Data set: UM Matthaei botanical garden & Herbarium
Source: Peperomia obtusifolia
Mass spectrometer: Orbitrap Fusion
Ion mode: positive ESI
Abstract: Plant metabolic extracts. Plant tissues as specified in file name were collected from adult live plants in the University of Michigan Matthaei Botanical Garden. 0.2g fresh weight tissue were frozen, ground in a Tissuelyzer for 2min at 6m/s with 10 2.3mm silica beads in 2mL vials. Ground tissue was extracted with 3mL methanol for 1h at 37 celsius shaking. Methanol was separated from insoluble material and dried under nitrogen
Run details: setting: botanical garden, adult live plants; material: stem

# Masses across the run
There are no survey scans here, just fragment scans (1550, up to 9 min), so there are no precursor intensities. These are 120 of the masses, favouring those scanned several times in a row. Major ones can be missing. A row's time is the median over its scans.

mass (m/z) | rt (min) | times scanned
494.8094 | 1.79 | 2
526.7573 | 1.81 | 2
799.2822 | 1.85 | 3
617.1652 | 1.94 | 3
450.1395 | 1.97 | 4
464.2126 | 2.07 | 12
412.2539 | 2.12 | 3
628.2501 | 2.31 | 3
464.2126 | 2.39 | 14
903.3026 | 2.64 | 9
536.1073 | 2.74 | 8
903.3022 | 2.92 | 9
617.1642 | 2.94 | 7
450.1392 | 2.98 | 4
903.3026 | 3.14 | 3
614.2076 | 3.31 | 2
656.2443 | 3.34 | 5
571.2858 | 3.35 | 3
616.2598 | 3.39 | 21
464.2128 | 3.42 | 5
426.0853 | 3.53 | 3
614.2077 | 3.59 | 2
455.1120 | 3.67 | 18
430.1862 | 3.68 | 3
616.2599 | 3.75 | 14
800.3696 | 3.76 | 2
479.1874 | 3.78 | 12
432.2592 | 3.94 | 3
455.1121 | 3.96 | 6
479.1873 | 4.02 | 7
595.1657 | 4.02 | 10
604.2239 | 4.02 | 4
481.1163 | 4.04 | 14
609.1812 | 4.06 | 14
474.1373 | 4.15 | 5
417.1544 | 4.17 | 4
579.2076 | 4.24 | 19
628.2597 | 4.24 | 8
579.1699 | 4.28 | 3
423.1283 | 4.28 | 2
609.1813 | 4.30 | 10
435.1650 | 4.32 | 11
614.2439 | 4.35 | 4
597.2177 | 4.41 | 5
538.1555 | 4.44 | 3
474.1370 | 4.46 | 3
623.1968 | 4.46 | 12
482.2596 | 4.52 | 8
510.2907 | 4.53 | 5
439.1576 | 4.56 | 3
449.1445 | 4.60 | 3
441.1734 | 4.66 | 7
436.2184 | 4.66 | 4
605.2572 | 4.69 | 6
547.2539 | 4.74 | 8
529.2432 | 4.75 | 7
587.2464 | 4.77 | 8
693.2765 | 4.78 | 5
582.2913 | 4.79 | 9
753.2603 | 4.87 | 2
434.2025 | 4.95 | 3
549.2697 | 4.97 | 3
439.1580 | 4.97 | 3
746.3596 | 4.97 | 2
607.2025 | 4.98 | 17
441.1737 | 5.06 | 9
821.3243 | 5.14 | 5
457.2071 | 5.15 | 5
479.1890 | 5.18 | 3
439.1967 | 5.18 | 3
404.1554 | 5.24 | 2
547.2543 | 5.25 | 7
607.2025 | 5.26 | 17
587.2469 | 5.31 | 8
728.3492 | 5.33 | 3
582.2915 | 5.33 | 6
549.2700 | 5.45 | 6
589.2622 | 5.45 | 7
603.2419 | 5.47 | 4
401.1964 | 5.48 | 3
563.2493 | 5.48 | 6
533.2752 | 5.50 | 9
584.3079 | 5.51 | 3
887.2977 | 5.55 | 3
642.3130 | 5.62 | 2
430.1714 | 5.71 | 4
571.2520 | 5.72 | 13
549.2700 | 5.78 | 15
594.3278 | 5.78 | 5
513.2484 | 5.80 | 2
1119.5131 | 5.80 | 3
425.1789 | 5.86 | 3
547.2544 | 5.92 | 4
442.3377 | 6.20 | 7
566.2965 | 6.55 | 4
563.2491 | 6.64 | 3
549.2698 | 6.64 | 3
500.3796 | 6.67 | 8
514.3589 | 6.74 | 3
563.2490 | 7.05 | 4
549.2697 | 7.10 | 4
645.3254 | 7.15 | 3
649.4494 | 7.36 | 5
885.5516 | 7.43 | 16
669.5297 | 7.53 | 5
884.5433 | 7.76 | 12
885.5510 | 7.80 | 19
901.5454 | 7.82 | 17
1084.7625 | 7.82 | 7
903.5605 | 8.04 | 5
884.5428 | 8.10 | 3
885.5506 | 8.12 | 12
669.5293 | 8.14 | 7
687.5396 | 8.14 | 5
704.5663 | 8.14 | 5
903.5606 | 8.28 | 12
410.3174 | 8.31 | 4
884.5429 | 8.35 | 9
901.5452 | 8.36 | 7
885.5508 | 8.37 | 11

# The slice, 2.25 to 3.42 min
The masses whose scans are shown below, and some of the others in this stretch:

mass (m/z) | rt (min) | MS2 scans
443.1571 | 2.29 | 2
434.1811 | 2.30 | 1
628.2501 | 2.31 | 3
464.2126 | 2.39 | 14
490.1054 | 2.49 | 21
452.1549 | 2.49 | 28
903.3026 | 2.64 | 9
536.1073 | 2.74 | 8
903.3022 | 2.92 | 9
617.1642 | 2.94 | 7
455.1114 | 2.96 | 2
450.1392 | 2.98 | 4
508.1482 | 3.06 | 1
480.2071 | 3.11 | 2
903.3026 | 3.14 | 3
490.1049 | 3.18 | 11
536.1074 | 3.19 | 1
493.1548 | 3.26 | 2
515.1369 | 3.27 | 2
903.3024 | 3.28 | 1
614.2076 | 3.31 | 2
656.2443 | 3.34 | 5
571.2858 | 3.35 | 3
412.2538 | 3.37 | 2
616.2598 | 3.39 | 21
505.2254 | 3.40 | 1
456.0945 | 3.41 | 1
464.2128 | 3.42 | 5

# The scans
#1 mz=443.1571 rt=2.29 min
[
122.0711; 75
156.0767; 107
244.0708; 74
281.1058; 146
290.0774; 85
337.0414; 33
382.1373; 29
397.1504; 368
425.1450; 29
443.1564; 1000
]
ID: Ranked ion formulas (unconfirmed): C21H23N4O7+ 0.23. Neutral losses: C6H10O5 to 281.1058. Low-mass fragments fit 156.0767 C6H10N3O2+, 122.0711 C6H8N3+.

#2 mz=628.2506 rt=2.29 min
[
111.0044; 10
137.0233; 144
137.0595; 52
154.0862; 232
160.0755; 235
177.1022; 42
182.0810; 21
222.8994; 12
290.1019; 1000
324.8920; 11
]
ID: Ranked ion formulas (unconfirmed): C31H38N3O11+ 0.09.

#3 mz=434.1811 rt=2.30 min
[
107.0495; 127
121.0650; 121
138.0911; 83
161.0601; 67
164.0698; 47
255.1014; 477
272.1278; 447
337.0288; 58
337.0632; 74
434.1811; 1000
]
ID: Ion formula probably C22H28NO8+.
Assigned peaks:
  107.0495: C7H7O+
  121.0650: C8H9O+
  138.0911: C8H12NO+
  161.0601: C10H9O2+
  164.0698: C9H10NO2+
  255.1014: C16H15O3+ (loss of C6H13NO5)
  272.1278: C16H18NO3+ (loss of C6H10O5)
  434.1811: precursor
Chance of each structure for C22H27NO8 [M+H]+:
  OCC1OC(Oc2ccc(CC3NCCc4cc(O)c(O)cc43)cc2)C(O)C(O)C1O, p=0.27
  OCC1OC(Oc2c(O)ccc3c2C(Cc2ccc(O)cc2)NCC3)C(O)C(O)C1O, p=0.21
  none of these, p=0.52

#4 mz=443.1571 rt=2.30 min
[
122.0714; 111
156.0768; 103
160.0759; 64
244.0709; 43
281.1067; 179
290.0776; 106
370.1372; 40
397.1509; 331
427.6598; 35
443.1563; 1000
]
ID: Ranked ion formulas (unconfirmed): C21H23N4O7+ 0.22. Neutral losses: CH2O2 to 397.1509. Low-mass fragments fit 156.0768 C6H10N3O2+, 122.0714 C6H8N3+.

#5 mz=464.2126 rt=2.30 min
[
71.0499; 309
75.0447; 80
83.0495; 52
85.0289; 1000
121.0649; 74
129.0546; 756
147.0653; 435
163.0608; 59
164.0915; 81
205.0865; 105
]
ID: Likely formula C20H30O11 ([M+NH4]+, ion C20H34NO11+).
Assigned peaks:
  71.0499: C4H7O+
  75.0447: C3H7O2+
  83.0495: C5H7O+
  85.0289: C4H5O2+
  121.0649: C8H9O+
  129.0546: C6H9O3+
  147.0653: C6H11O4+
  163.0608: C6H11O5+
  164.0915: C6H14NO4+
  205.0865: C12H13O3+
Chance of each structure for C20H30O11 [M+NH4]+:
  crosatoside B, CC1OC(OC2C(OCCc3ccc(O)cc3)OC(CO)C(O)C2O)C(O)C(O)C1O, p=0.08
  CC1OC(OCC2OC(Oc3ccc(CCO)cc3)C(O)C(O)C2O)C(O)C(O)C1O, p=0.07
  CC1OC(OCC2OC(OCCc3ccc(O)cc3)C(O)C(O)C2O)C(O)C(O)C1O, p=0.05
  none of these, p=0.80

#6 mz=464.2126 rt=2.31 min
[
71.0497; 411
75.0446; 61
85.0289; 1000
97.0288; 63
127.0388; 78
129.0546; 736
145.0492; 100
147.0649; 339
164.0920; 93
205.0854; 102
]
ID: Likely formula C20H30O11 ([M+NH4]+, ion C20H34NO11+). Likely class: Organooxygen compounds.
Assigned peaks:
  71.0497: C4H7O+
  75.0446: C3H7O2+
  85.0289: C4H5O2+
  97.0288: C5H5O2+
  127.0388: C6H7O3+
  129.0546: C6H9O3+
  145.0492: C6H9O4+
  147.0649: C6H11O4+
  164.0920: C6H14NO4+
  205.0854: C12H13O3+
Chance of each structure for C20H30O11 [M+NH4]+:
  crosatoside B, CC1OC(OC2C(OCCc3ccc(O)cc3)OC(CO)C(O)C2O)C(O)C(O)C1O, p=0.08
  CC1OC(OCC2OC(Oc3ccc(CCO)cc3)C(O)C(O)C2O)C(O)C(O)C1O, p=0.07
  CC1OC(OCC2OC(OCCc3ccc(O)cc3)C(O)C(O)C2O)C(O)C(O)C1O, p=0.05
  none of these, p=0.80

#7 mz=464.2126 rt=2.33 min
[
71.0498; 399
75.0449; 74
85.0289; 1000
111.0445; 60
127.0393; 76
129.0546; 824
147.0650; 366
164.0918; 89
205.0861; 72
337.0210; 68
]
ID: Likely formula C20H30O11 ([M+NH4]+, ion C20H34NO11+). Likely class: Organooxygen compounds.
Assigned peaks:
  71.0498: C4H7O+
  75.0449: C3H7O2+
  85.0289: C4H5O2+
  111.0445: C6H7O2+
  127.0393: C6H7O3+
  129.0546: C6H9O3+
  147.0650: C6H11O4+
  164.0918: C6H14NO4+
  205.0861: C12H13O3+
Chance of each structure for C20H30O11 [M+NH4]+:
  crosatoside B, CC1OC(OC2C(OCCc3ccc(O)cc3)OC(CO)C(O)C2O)C(O)C(O)C1O, p=0.08
  CC1OC(OCC2OC(Oc3ccc(CCO)cc3)C(O)C(O)C2O)C(O)C(O)C1O, p=0.07
  CC1OC(OCC2OC(OCCc3ccc(O)cc3)C(O)C(O)C2O)C(O)C(O)C1O, p=0.05
  none of these, p=0.80

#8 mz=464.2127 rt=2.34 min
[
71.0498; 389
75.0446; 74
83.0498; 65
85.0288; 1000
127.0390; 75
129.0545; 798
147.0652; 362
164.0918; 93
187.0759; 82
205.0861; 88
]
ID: Likely formula C20H30O11 ([M+NH4]+, ion C20H34NO11+).
Assigned peaks:
  71.0498: C4H7O+
  75.0446: C3H7O2+
  83.0498: C5H7O+
  85.0288: C4H5O2+
  127.0390: C6H7O3+
  129.0545: C6H9O3+
  147.0652: C6H11O4+
  164.0918: C6H14NO4+
  187.0759: C12H11O2+
  205.0861: C12H13O3+
Chance of each structure for C20H30O11 [M+NH4]+:
  crosatoside B, CC1OC(OC2C(OCCc3ccc(O)cc3)OC(CO)C(O)C2O)C(O)C(O)C1O, p=0.08
  CC1OC(OCC2OC(Oc3ccc(CCO)cc3)C(O)C(O)C2O)C(O)C(O)C1O, p=0.07
  CC1OC(OCC2OC(OCCc3ccc(O)cc3)C(O)C(O)C2O)C(O)C(O)C1O, p=0.05
  none of these, p=0.80

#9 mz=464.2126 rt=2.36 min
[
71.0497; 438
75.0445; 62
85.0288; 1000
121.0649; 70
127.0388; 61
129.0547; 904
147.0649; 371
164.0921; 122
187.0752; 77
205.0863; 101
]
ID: Likely formula C20H30O11 ([M+NH4]+, ion C20H34NO11+). Likely class: Organooxygen compounds.
Assigned peaks:
  71.0497: C4H7O+
  75.0445: C3H7O2+
  85.0288: C4H5O2+
  121.0649: C8H9O+
  127.0388: C6H7O3+
  129.0547: C6H9O3+
  147.0649: C6H11O4+
  164.0921: C6H14NO4+
  187.0752: C12H11O2+
  205.0863: C12H13O3+
Chance of each structure for C20H30O11 [M+NH4]+:
  crosatoside B, CC1OC(OC2C(OCCc3ccc(O)cc3)OC(CO)C(O)C2O)C(O)C(O)C1O, p=0.08
  CC1OC(OCC2OC(Oc3ccc(CCO)cc3)C(O)C(O)C2O)C(O)C(O)C1O, p=0.07
  CC1OC(OCC2OC(OCCc3ccc(O)cc3)C(O)C(O)C2O)C(O)C(O)C1O, p=0.05
  none of these, p=0.80

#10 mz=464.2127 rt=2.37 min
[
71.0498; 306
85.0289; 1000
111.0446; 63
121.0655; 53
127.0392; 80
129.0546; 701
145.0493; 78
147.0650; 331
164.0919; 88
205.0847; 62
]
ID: Likely formula C20H30O11 ([M+NH4]+, ion C20H34NO11+). Likely class: Organooxygen compounds.
Assigned peaks:
  71.0498: C4H7O+
  85.0289: C4H5O2+
  111.0446: C6H7O2+
  121.0655: C8H9O+
  127.0392: C6H7O3+
  129.0546: C6H9O3+
  145.0493: C6H9O4+
  147.0650: C6H11O4+
  164.0919: C6H14NO4+
Chance of each structure for C20H30O11 [M+NH4]+:
  crosatoside B, CC1OC(OC2C(OCCc3ccc(O)cc3)OC(CO)C(O)C2O)C(O)C(O)C1O, p=0.08
  CC1OC(OCC2OC(Oc3ccc(CCO)cc3)C(O)C(O)C2O)C(O)C(O)C1O, p=0.07
  CC1OC(OCC2OC(OCCc3ccc(O)cc3)C(O)C(O)C2O)C(O)C(O)C1O, p=0.05
  none of these, p=0.80

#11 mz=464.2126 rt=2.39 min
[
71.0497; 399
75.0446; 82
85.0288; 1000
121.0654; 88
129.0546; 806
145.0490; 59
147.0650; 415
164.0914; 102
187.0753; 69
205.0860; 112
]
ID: Likely formula C20H30O11 ([M+NH4]+, ion C20H34NO11+).
Assigned peaks:
  71.0497: C4H7O+
  75.0446: C3H7O2+
  85.0288: C4H5O2+
  121.0654: C8H9O+
  129.0546: C6H9O3+
  145.0490: C6H9O4+
  147.0650: C6H11O4+
  164.0914: C6H14NO4+
  187.0753: C12H11O2+
  205.0860: C12H13O3+
Chance of each structure for C20H30O11 [M+NH4]+:
  crosatoside B, CC1OC(OC2C(OCCc3ccc(O)cc3)OC(CO)C(O)C2O)C(O)C(O)C1O, p=0.08
  CC1OC(OCC2OC(Oc3ccc(CCO)cc3)C(O)C(O)C2O)C(O)C(O)C1O, p=0.07
  CC1OC(OCC2OC(OCCc3ccc(O)cc3)C(O)C(O)C2O)C(O)C(O)C1O, p=0.05
  none of these, p=0.80

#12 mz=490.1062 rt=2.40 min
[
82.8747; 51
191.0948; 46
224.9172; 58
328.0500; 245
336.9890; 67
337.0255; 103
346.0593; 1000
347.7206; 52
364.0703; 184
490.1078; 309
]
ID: Ranked ion formulas (unconfirmed): C16H28NO12S2+ 0.23.

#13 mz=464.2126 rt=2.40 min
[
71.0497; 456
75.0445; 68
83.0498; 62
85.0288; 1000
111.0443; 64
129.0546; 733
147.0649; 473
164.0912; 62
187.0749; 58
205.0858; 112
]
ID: Likely formula C20H30O11 ([M+NH4]+, ion C20H34NO11+).
Assigned peaks:
  71.0497: C4H7O+
  75.0445: C3H7O2+
  83.0498: C5H7O+
  85.0288: C4H5O2+
  111.0443: C6H7O2+
  129.0546: C6H9O3+
  147.0649: C6H11O4+
  164.0912: C6H14NO4+
  187.0749: C12H11O2+
  205.0858: C12H13O3+
Chance of each structure for C20H30O11 [M+NH4]+:
  crosatoside B, CC1OC(OC2C(OCCc3ccc(O)cc3)OC(CO)C(O)C2O)C(O)C(O)C1O, p=0.08
  CC1OC(OCC2OC(Oc3ccc(CCO)cc3)C(O)C(O)C2O)C(O)C(O)C1O, p=0.07
  CC1OC(OCC2OC(OCCc3ccc(O)cc3)C(O)C(O)C2O)C(O)C(O)C1O, p=0.05
  none of these, p=0.80

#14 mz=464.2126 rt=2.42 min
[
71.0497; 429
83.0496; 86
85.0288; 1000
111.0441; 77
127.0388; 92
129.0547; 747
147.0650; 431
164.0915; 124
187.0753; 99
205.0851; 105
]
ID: Likely formula C20H30O11 ([M+NH4]+, ion C20H34NO11+). Likely class: Organooxygen compounds.
Assigned peaks:
  71.0497: C4H7O+
  83.0496: C5H7O+
  85.0288: C4H5O2+
  111.0441: C6H7O2+
  127.0388: C6H7O3+
  129.0547: C6H9O3+
  147.0650: C6H11O4+
  164.0915: C6H14NO4+
  187.0753: C12H11O2+
  205.0851: C12H13O3+
Chance of each structure for C20H30O11 [M+NH4]+:
  crosatoside B, CC1OC(OC2C(OCCc3ccc(O)cc3)OC(CO)C(O)C2O)C(O)C(O)C1O, p=0.08
  CC1OC(OCC2OC(Oc3ccc(CCO)cc3)C(O)C(O)C2O)C(O)C(O)C1O, p=0.07
  CC1OC(OCC2OC(OCCc3ccc(O)cc3)C(O)C(O)C2O)C(O)C(O)C1O, p=0.05
  none of these, p=0.80

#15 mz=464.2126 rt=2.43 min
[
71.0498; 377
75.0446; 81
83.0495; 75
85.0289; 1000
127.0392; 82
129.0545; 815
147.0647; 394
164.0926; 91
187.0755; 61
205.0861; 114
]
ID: Likely formula C20H30O11 ([M+NH4]+, ion C20H34NO11+). Likely class: Organooxygen compounds.
Assigned peaks:
  71.0498: C4H7O+
  75.0446: C3H7O2+
  83.0495: C5H7O+
  85.0289: C4H5O2+
  127.0392: C6H7O3+
  129.0545: C6H9O3+
  147.0647: C6H11O4+
  164.0926: C6H14NO4+
  187.0755: C12H11O2+
  205.0861: C12H13O3+
Chance of each structure for C20H30O11 [M+NH4]+:
  crosatoside B, CC1OC(OC2C(OCCc3ccc(O)cc3)OC(CO)C(O)C2O)C(O)C(O)C1O, p=0.08
  CC1OC(OCC2OC(Oc3ccc(CCO)cc3)C(O)C(O)C2O)C(O)C(O)C1O, p=0.07
  CC1OC(OCC2OC(OCCc3ccc(O)cc3)C(O)C(O)C2O)C(O)C(O)C1O, p=0.05
  none of these, p=0.80

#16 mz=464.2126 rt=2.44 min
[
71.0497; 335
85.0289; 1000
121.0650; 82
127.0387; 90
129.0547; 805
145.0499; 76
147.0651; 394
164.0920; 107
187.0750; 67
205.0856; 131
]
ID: Likely formula C20H30O11 ([M+NH4]+, ion C20H34NO11+). Likely class: Organooxygen compounds.
Assigned peaks:
  71.0497: C4H7O+
  85.0289: C4H5O2+
  121.0650: C8H9O+
  127.0387: C6H7O3+
  129.0547: C6H9O3+
  145.0499: C6H9O4+
  147.0651: C6H11O4+
  164.0920: C6H14NO4+
  187.0750: C12H11O2+
  205.0856: C12H13O3+
Chance of each structure for C20H30O11 [M+NH4]+:
  crosatoside B, CC1OC(OC2C(OCCc3ccc(O)cc3)OC(CO)C(O)C2O)C(O)C(O)C1O, p=0.08
  CC1OC(OCC2OC(Oc3ccc(CCO)cc3)C(O)C(O)C2O)C(O)C(O)C1O, p=0.07
  CC1OC(OCC2OC(OCCc3ccc(O)cc3)C(O)C(O)C2O)C(O)C(O)C1O, p=0.05
  none of these, p=0.80

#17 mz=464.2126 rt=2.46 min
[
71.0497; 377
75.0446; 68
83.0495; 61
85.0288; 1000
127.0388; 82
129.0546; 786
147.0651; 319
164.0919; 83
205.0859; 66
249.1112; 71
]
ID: Likely formula C20H30O11 ([M+NH4]+, ion C20H34NO11+). Likely class: Organooxygen compounds.
Assigned peaks:
  71.0497: C4H7O+
  75.0446: C3H7O2+
  83.0495: C5H7O+
  85.0288: C4H5O2+
  127.0388: C6H7O3+
  129.0546: C6H9O3+
  147.0651: C6H11O4+
  164.0919: C6H14NO4+
  205.0859: C12H13O3+
  249.1112: C14H17O4+
Chance of each structure for C20H30O11 [M+NH4]+:
  crosatoside B, CC1OC(OC2C(OCCc3ccc(O)cc3)OC(CO)C(O)C2O)C(O)C(O)C1O, p=0.08
  CC1OC(OCC2OC(Oc3ccc(CCO)cc3)C(O)C(O)C2O)C(O)C(O)C1O, p=0.07
  CC1OC(OCC2OC(OCCc3ccc(O)cc3)C(O)C(O)C2O)C(O)C(O)C1O, p=0.05
  none of these, p=0.80

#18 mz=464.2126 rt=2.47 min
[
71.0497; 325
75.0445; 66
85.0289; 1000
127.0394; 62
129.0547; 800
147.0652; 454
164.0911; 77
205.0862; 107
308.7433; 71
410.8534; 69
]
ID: Likely formula C20H30O11 ([M+NH4]+, ion C20H34NO11+). Likely class: Organooxygen compounds.
Assigned peaks:
  71.0497: C4H7O+
  75.0445: C3H7O2+
  85.0289: C4H5O2+
  127.0394: C6H7O3+
  129.0547: C6H9O3+
  147.0652: C6H11O4+
  164.0911: C6H14NO4+
  205.0862: C12H13O3+
Chance of each structure for C20H30O11 [M+NH4]+:
  crosatoside B, CC1OC(OC2C(OCCc3ccc(O)cc3)OC(CO)C(O)C2O)C(O)C(O)C1O, p=0.08
  CC1OC(OCC2OC(Oc3ccc(CCO)cc3)C(O)C(O)C2O)C(O)C(O)C1O, p=0.07
  CC1OC(OCC2OC(OCCc3ccc(O)cc3)C(O)C(O)C2O)C(O)C(O)C1O, p=0.05
  none of these, p=0.80

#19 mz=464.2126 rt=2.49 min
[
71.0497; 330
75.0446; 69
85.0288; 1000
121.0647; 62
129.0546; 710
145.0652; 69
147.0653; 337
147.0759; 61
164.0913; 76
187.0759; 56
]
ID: Likely formula C20H30O11 ([M+NH4]+, ion C20H34NO11+). Likely class: Organooxygen compounds.
Assigned peaks:
  71.0497: C4H7O+
  75.0446: C3H7O2+
  85.0288: C4H5O2+
  121.0647: C8H9O+
  129.0546: C6H9O3+
  145.0652: C10H9O+
  147.0653: C6H11O4+
  164.0913: C6H14NO4+
  187.0759: C12H11O2+
Chance of each structure for C20H30O11 [M+NH4]+:
  crosatoside B, CC1OC(OC2C(OCCc3ccc(O)cc3)OC(CO)C(O)C2O)C(O)C(O)C1O, p=0.08
  CC1OC(OCC2OC(Oc3ccc(CCO)cc3)C(O)C(O)C2O)C(O)C(O)C1O, p=0.07
  CC1OC(OCC2OC(OCCc3ccc(O)cc3)C(O)C(O)C2O)C(O)C(O)C1O, p=0.05
  none of these, p=0.80

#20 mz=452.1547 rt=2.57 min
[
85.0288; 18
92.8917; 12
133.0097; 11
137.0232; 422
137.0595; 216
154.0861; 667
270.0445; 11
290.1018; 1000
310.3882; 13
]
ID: Ion formula C21H26NO10+; adduct and structure open. Likely class: Organooxygen compounds.
Assigned peaks:
  137.0232: C7H5O3+
  137.0595: C8H9O2+
  154.0861: C8H12NO2+
  290.1018: C15H16NO5+ (loss of C6H10O5)

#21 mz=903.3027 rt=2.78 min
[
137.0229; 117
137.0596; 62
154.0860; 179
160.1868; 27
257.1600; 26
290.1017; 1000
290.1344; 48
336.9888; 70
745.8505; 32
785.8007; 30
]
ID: Ion formula probably C42H51N2O20+.
Assigned peaks:
  137.0229: C7H5O3+
  137.0596: C8H9O2+
  154.0860: C8H12NO2+
  290.1017: C15H16NO5+
Chance of each structure for C21H25NO10 [2M+H]+:
  O=C(NCCc1ccc(O)c(O)c1)c1cc(O)ccc1OC1OC(CO)C(O)C(O)C1O (in silico), p=0.10
  O=C(NCCc1ccc(OC2OC(CO)C(O)C(O)C2O)c(O)c1)c1ccc(O)c(O)c1 (in silico), p=0.04
  none of these, p=0.86

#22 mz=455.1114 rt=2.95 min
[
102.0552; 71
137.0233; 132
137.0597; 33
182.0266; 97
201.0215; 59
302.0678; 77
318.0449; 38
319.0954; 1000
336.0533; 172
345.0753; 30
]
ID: Ion formula probably C19H23N2O9S+.
Assigned peaks:
  102.0552: C4H8NO2+
  137.0233: C7H5O3+
  182.0266: C8H8NO2S+
  201.0215: C8H9O4S+
  302.0678: C15H12NO6+ (loss of C4H11NO3S)
  319.0954: C12H19N2O6S+ (loss of C7H4O3)
  336.0533: C15H14NO6S+ (loss of C4H9NO3)

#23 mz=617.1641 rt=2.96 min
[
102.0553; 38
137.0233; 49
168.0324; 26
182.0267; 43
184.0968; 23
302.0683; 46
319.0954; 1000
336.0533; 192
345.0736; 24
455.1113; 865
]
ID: Likely formula C25H32N2O14S ([M+H]+, ion C25H33N2O14S+). Likely class: Carboxylic acids and derivatives.
Assigned peaks:
  137.0233: C7H5O3+
  182.0267: C8H8NO2S+
  302.0683: C12H16NO6S+
  336.0533: C15H14NO6S+
  455.1113: C19H23N2O9S+ (loss of C6H10O5)

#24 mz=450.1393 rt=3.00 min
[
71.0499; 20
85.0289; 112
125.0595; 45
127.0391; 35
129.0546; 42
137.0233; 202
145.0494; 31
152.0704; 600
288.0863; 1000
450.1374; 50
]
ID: Ion formula C21H24NO10+; adduct and structure open.
Assigned peaks:
  85.0289: C4H5O2+
  125.0595: C7H9O2+
  129.0546: C6H9O3+
  137.0233: C7H5O3+
  152.0704: C8H10NO2+
  288.0863: C15H14NO5+ (loss of C6H10O5)
  450.1374: precursor

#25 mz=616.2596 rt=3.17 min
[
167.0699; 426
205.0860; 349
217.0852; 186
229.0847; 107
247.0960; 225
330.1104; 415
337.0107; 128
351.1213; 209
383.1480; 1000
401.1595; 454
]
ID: Likely formula C28H38O14 ([M+NH4]+, ion C28H42NO14+).

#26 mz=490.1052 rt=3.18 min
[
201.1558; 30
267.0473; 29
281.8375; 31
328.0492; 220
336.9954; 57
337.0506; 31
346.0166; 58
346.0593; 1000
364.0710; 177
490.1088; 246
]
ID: Ranked ion formulas (unconfirmed): C16H28NO12S2+ 0.21.

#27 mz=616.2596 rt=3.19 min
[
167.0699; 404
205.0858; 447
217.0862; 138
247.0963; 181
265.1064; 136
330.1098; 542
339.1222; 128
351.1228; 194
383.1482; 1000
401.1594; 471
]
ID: Likely formula C28H38O14 ([M+NH4]+, ion C28H42NO14+).

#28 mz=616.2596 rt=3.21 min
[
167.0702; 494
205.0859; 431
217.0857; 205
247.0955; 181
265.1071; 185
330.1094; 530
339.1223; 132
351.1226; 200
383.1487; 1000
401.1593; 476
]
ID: Likely formula C28H38O14 ([M+NH4]+, ion C28H42NO14+). Likely class: Lignan glycosides.
Assigned peaks:
  167.0702: C9H11O3+
  205.0859: C12H13O3+
  217.0857: C13H13O3+
  247.0955: C14H15O4+
  265.1071: C14H17O5+
  330.1094: C18H18O6+•

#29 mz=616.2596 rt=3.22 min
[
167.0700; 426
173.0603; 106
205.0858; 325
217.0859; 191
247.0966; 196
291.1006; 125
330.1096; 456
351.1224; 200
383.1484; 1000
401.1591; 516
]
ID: Likely formula C28H38O14 ([M+NH4]+, ion C28H42NO14+). Likely class: Lignan glycosides.
Assigned peaks:
  167.0700: C9H11O3+
  173.0603: C11H9O2+
  205.0858: C12H13O3+
  217.0859: C13H13O3+
  247.0966: C14H15O4+
  291.1006: C19H15O3+
  330.1096: C18H18O6+•

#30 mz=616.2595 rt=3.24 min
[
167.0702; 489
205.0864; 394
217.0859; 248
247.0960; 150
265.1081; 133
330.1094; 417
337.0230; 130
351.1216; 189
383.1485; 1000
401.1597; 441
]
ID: Likely formula C28H38O14 ([M+NH4]+, ion C28H42NO14+). Likely class: Lignan glycosides.
Assigned peaks:
  167.0702: C9H11O3+
  205.0864: C12H13O3+
  217.0859: C13H13O3+
  247.0960: C14H15O4+
  265.1081: C14H17O5+
  330.1094: C18H18O6+•

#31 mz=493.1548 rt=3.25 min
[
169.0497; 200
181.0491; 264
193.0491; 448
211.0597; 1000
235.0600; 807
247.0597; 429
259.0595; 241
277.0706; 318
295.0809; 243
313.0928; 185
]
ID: Likely formula C20H28O14 ([M+H]+, ion C20H29O14+). Likely class: Organooxygen compounds.
Assigned peaks:
  169.0497: C8H9O4+
  181.0491: C9H9O4+
  193.0491: C10H9O4+
  211.0597: C10H11O5+
  235.0600: C12H11O5+
  247.0597: C13H11O5+
  259.0595: C14H11O5+
  295.0809: C14H15O7+ (loss of C6H14O7)
  313.0928: C14H17O8+ (loss of C6H12O6)
Chance of each structure for C20H28O14 [M+H]+:
  CC(=O)c1c(O)cc(O)c(C2OC(CO)C(O)C(O)C2O)c1OC1OC(CO)C(O)C(O)C1O (in silico), p=0.05
  CC(=O)c1c(O)cc(OC2OC(CO)C(O)C(O)C2O)c(C2OC(CO)C(O)C(O)C2O)c1O (in silico), p=0.04
  CC(=O)c1c(OC2OC(CO)C(O)C(O)C2O)cc(O)c(C2OC(CO)C(O)C(O)C2O)c1O, p=0.03
  none of these, p=0.88

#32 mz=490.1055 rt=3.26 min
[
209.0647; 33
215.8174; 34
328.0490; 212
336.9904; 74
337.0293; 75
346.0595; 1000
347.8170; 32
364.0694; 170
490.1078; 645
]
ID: Ranked ion formulas (unconfirmed): C16H28NO12S2+ 0.76. Assuming C16H28NO12S2+: fragments: 364.0694 C13H18NO9S+, 346.0595 C13H16NO8S+, 336.9904 C7H13O11S2+, 328.0490 C13H14NO7S+.

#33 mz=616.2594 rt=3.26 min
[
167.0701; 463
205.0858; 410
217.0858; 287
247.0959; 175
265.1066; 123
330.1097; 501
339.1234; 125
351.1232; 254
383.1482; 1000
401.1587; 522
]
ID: Likely formula C28H38O14 ([M+NH4]+, ion C28H42NO14+). Likely class: Lignan glycosides.
Assigned peaks:
  167.0701: C9H11O3+
  205.0858: C12H13O3+
  217.0858: C13H13O3+
  247.0959: C14H15O4+
  265.1066: C14H17O5+
  330.1097: C18H18O6+•

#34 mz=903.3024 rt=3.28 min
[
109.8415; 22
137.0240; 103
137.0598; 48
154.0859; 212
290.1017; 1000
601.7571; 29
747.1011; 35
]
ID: Ion formula probably C42H51N2O20+.
Assigned peaks:
  137.0240: C7H5O3+
  137.0598: C8H9O2+
  154.0859: C8H12NO2+
  290.1017: C15H16NO5+
Chance of each structure for C21H25NO10 [2M+H]+:
  O=C(NCCc1ccc(O)c(O)c1)c1cc(O)ccc1OC1OC(CO)C(O)C(O)C1O (in silico), p=0.10
  O=C(NCCc1ccc(OC2OC(CO)C(O)C(O)C2O)c(O)c1)c1ccc(O)c(O)c1 (in silico), p=0.04
  none of these, p=0.86

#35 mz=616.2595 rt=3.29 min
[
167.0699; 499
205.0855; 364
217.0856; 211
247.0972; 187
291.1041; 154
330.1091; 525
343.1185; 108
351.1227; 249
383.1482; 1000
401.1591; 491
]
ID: Likely formula C28H38O14 ([M+NH4]+, ion C28H42NO14+).
Assigned peaks:
  167.0699: C9H11O3+
  205.0855: C12H13O3+
  217.0856: C13H13O3+
  247.0972: C14H15O4+
  291.1041: C22H13N+•
  330.1091: C18H18O6+•

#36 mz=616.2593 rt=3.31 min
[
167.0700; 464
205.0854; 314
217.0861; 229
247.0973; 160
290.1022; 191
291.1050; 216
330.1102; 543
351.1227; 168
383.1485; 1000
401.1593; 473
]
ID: Ion formula C28H42NO14+; adduct and structure open. Likely class: Lignan glycosides.
Assigned peaks:
  167.0700: C9H11O3+
  205.0854: C12H13O3+
  217.0861: C13H13O3+
  247.0973: C14H15O4+
  290.1022: C15H16NO5+
  291.1050: C22H13N+•
  330.1102: C18H18O6+•

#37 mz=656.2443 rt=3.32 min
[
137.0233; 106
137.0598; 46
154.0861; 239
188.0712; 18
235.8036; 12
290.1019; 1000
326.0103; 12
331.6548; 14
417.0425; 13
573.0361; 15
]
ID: Ranked ion formulas (unconfirmed): C44H34NO5+ 0.09.

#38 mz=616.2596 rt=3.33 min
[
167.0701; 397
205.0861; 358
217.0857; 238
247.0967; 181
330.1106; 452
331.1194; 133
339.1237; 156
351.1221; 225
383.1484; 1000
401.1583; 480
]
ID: Likely formula C28H38O14 ([M+NH4]+, ion C28H42NO14+). Likely class: Lignan glycosides.
Assigned peaks:
  167.0701: C9H11O3+
  205.0861: C12H13O3+
  217.0857: C13H13O3+
  247.0967: C14H15O4+
  330.1106: C18H18O6+•
  331.1194: C18H19O6+

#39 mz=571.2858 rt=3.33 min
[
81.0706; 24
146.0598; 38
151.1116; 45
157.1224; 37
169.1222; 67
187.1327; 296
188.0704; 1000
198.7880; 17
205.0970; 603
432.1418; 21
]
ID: Ranked ion formulas (unconfirmed): C27H43N2O11+ 0.32.

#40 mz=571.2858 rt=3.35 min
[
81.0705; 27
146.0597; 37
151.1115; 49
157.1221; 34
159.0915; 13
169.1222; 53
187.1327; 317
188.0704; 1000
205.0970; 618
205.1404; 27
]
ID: Ion formula probably C27H43N2O11+. This ion alone may not settle the call.
Assigned peaks:
  151.1115: C10H15O+
  169.1222: C10H17O2+
  187.1327: C10H19O3+
  188.0704: C11H10NO2+
  205.0970: C11H13N2O2+

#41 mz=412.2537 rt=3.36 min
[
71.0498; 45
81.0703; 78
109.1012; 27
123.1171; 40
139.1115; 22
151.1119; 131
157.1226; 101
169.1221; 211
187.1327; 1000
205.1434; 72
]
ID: Likely formula C18H34O9 ([M+NH4]+, ion C18H38NO9+).
Assigned peaks:
  71.0498: C4H7O+
  81.0703: C6H9+
  151.1119: C10H15O+
  157.1226: C9H17O2+
  169.1221: C10H17O2+
  187.1327: C10H19O3+
  205.1434: C10H21O4+

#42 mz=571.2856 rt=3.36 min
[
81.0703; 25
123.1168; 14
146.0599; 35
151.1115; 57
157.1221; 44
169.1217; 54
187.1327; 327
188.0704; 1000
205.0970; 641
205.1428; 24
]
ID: Ranked ion formulas (unconfirmed): C27H43N2O11+ 0.32.

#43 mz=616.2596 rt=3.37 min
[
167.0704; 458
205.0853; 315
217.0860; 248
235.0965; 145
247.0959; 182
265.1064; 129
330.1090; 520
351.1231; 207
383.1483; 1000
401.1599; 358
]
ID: Likely formula C28H38O14 ([M+NH4]+, ion C28H42NO14+).
Assigned peaks:
  167.0704: C9H11O3+
  205.0853: C12H13O3+
  217.0860: C13H13O3+
  235.0965: C13H15O4+
  247.0959: C14H15O4+
  265.1064: C14H17O5+
  330.1090: C18H18O6+•

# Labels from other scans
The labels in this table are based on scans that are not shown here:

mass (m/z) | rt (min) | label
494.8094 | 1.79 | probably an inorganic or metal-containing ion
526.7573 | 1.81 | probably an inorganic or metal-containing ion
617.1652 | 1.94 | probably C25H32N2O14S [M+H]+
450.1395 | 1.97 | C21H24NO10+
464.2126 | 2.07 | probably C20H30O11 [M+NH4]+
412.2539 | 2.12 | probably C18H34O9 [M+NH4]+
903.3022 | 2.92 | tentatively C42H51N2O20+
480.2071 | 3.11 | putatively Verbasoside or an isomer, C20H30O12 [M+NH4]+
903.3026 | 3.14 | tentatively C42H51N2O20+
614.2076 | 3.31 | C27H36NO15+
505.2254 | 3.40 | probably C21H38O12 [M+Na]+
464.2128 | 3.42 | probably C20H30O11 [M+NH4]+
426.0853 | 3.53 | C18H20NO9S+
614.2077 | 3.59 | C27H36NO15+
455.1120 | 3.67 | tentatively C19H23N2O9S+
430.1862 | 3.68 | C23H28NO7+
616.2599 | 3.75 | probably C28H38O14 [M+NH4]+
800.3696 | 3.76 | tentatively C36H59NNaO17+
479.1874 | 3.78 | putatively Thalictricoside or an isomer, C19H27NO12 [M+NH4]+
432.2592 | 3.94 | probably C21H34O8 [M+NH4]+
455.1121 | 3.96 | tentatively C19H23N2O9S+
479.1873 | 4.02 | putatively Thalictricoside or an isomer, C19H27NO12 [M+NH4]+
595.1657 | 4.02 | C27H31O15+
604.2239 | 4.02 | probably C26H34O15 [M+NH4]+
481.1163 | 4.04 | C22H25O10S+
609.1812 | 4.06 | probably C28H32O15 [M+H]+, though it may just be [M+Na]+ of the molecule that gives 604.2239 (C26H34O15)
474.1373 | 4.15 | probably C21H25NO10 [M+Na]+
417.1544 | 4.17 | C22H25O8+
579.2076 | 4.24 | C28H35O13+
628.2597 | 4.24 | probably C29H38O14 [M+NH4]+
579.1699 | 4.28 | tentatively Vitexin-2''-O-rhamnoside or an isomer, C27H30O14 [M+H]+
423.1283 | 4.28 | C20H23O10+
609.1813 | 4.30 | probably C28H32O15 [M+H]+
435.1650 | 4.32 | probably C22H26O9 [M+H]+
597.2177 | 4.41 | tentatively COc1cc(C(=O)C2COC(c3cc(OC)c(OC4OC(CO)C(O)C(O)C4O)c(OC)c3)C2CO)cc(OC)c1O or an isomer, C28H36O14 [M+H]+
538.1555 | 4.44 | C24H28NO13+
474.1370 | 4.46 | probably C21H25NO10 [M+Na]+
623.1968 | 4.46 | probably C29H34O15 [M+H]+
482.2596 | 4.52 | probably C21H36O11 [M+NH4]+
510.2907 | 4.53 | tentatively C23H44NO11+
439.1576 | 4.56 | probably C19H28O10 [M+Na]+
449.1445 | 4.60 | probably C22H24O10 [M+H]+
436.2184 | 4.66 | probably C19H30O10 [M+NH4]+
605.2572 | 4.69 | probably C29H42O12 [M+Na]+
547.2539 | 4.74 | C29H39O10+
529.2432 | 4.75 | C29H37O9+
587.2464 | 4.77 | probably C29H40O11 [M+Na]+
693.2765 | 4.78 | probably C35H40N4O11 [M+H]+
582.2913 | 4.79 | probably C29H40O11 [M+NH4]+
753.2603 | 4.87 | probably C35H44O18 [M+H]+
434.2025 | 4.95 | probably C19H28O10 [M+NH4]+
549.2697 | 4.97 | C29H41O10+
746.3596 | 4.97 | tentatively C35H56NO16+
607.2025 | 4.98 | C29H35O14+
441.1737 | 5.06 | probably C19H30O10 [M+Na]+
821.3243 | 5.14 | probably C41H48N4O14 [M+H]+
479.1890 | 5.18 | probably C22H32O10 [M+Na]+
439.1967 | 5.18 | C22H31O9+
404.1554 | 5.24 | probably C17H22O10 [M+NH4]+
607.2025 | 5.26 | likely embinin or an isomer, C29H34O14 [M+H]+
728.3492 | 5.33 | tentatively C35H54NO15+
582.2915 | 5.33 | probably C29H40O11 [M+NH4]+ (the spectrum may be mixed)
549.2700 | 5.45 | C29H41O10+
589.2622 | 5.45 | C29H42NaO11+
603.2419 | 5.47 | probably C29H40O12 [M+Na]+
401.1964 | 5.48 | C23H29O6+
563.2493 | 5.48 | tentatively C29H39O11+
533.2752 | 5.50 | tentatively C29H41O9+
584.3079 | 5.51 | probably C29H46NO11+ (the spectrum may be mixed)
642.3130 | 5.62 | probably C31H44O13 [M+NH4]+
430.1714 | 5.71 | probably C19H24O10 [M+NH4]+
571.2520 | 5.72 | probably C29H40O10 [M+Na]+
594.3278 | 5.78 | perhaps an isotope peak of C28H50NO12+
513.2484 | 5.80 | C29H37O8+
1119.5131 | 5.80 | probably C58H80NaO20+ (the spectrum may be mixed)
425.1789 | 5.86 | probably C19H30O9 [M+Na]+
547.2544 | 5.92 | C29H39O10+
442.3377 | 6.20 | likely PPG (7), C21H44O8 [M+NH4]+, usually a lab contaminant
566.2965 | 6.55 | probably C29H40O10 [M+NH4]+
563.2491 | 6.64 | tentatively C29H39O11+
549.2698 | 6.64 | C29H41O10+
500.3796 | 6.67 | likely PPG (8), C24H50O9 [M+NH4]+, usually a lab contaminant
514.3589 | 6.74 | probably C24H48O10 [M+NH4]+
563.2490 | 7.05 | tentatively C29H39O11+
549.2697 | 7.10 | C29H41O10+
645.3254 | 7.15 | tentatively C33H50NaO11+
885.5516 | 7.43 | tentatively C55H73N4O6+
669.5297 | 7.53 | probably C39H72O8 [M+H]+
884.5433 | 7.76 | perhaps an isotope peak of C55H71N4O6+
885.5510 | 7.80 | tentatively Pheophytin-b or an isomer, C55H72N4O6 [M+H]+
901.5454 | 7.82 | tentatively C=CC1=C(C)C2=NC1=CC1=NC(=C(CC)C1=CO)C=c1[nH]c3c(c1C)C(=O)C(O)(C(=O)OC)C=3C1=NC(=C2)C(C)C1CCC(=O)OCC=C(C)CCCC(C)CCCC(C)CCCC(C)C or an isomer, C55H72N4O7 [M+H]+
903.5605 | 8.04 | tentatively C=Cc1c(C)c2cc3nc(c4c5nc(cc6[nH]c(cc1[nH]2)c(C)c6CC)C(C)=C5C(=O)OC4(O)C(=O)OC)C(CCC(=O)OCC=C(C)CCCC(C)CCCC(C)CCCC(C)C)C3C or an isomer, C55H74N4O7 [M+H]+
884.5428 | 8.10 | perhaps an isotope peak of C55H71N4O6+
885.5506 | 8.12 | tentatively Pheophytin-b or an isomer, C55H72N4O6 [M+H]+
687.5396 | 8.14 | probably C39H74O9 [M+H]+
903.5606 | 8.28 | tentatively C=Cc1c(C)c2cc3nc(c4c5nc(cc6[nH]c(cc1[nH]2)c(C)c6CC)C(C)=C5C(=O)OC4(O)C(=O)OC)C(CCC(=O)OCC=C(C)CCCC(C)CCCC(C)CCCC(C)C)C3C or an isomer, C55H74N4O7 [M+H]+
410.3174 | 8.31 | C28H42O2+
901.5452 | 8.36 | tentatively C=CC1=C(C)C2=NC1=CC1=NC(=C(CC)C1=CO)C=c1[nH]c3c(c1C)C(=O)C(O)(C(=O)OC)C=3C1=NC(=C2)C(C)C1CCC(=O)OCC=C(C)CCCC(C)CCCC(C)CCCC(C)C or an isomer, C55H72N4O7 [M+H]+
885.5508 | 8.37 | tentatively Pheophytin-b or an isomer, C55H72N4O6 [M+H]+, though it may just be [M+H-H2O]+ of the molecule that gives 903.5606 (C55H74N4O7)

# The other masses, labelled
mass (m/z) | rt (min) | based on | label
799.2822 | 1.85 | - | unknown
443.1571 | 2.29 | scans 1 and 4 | unknown
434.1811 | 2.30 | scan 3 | tentatively C22H28NO8+
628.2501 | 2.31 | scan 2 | unknown
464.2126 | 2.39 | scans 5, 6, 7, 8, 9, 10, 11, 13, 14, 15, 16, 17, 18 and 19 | probably C20H30O11 [M+NH4]+
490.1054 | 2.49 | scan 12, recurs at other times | unknown (perhaps background, or a peak's tail)
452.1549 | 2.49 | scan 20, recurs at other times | C21H26NO10+ (perhaps background, or a peak's tail)
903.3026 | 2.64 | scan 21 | tentatively C42H51N2O20+
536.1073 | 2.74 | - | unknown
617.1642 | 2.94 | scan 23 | probably C25H32N2O14S [M+H]+
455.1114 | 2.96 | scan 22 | tentatively C19H23N2O9S+
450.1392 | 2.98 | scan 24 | C21H24NO10+
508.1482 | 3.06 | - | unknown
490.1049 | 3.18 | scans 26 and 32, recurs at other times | unknown (perhaps background, or a peak's tail)
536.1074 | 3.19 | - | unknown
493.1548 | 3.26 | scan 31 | probably C20H28O14 [M+H]+
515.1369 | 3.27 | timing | probably [M+Na]+ of the molecule that gives 493.1548 (C20H28O14)
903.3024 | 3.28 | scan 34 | tentatively C42H51N2O20+
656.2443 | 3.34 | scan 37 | unknown
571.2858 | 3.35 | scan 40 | tentatively C27H43N2O11+
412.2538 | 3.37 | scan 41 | probably C18H34O9 [M+NH4]+
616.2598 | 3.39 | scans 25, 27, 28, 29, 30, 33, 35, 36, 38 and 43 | probably C28H38O14 [M+NH4]+
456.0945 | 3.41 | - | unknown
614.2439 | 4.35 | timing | probably [M+NH4]+ of the molecule that gives 597.2177 (C28H36O14)
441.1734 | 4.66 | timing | probably [M+Na]+ of the molecule that gives 436.2184 (C19H30O10)
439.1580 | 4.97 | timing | probably [M+Na]+ of the molecule that gives 434.2025 (C19H28O10)
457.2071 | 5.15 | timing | probably [M+H]+ of the molecule that gives 479.1890 (C22H32O10)
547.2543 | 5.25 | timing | probably [M+H-H2O]+ of the molecule that gives 582.2915 (C29H40O11)
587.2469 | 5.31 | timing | probably [M+Na]+ of the molecule that gives 582.2915 (C29H40O11)
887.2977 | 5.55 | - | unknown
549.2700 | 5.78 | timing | probably [M+H]+ of the molecule that gives 571.2520 (C29H40O10)
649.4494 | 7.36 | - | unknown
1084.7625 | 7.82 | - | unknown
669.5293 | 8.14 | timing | probably [M+H-H2O]+ of the molecule that gives 687.5396 (C39H74O9)
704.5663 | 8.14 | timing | probably [M+NH4]+ of the molecule that gives 687.5396 (C39H74O9)
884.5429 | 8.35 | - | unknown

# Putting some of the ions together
- At 3.26 min, 2 masses probably come from one molecule, C20H28O14: 493.1548 [M+H]+ and 515.1369 [M+Na]+.
- At 4.41 min, 2 masses probably come from one molecule, tentatively COc1cc(C(=O)C2COC(c3cc(OC)c(OC4OC(CO)C(O)C(O)C4O)c(OC)c3)C2CO)cc(OC)c1O or an isomer (C28H36O14): 597.2177 [M+H]+ and 614.2439 [M+NH4]+.
- At 4.66 min, 2 masses probably come from one molecule, C19H30O10: 436.2184 [M+NH4]+ and 441.1734 [M+Na]+.
- At 4.95 min, 2 masses probably come from one molecule, C19H28O10: 434.2025 [M+NH4]+ and 439.1580 [M+Na]+.
- At 5.18 min, 2 masses probably come from one molecule, C22H32O10: 479.1890 [M+Na]+ and 457.2071 [M+H]+.
- At 5.33 min, 3 masses probably come from one molecule, C29H40O11: 582.2915 [M+NH4]+, 587.2469 [M+Na]+ and 547.2543 [M+H-H2O]+.
- At 5.72 min, 2 masses probably come from one molecule, C29H40O10: 571.2520 [M+Na]+ and 549.2700 [M+H]+.
- At 8.14 min, 3 masses probably come from one molecule, C39H74O9: 687.5396 [M+H]+, 704.5663 [M+NH4]+ and 669.5293 [M+H-H2O]+.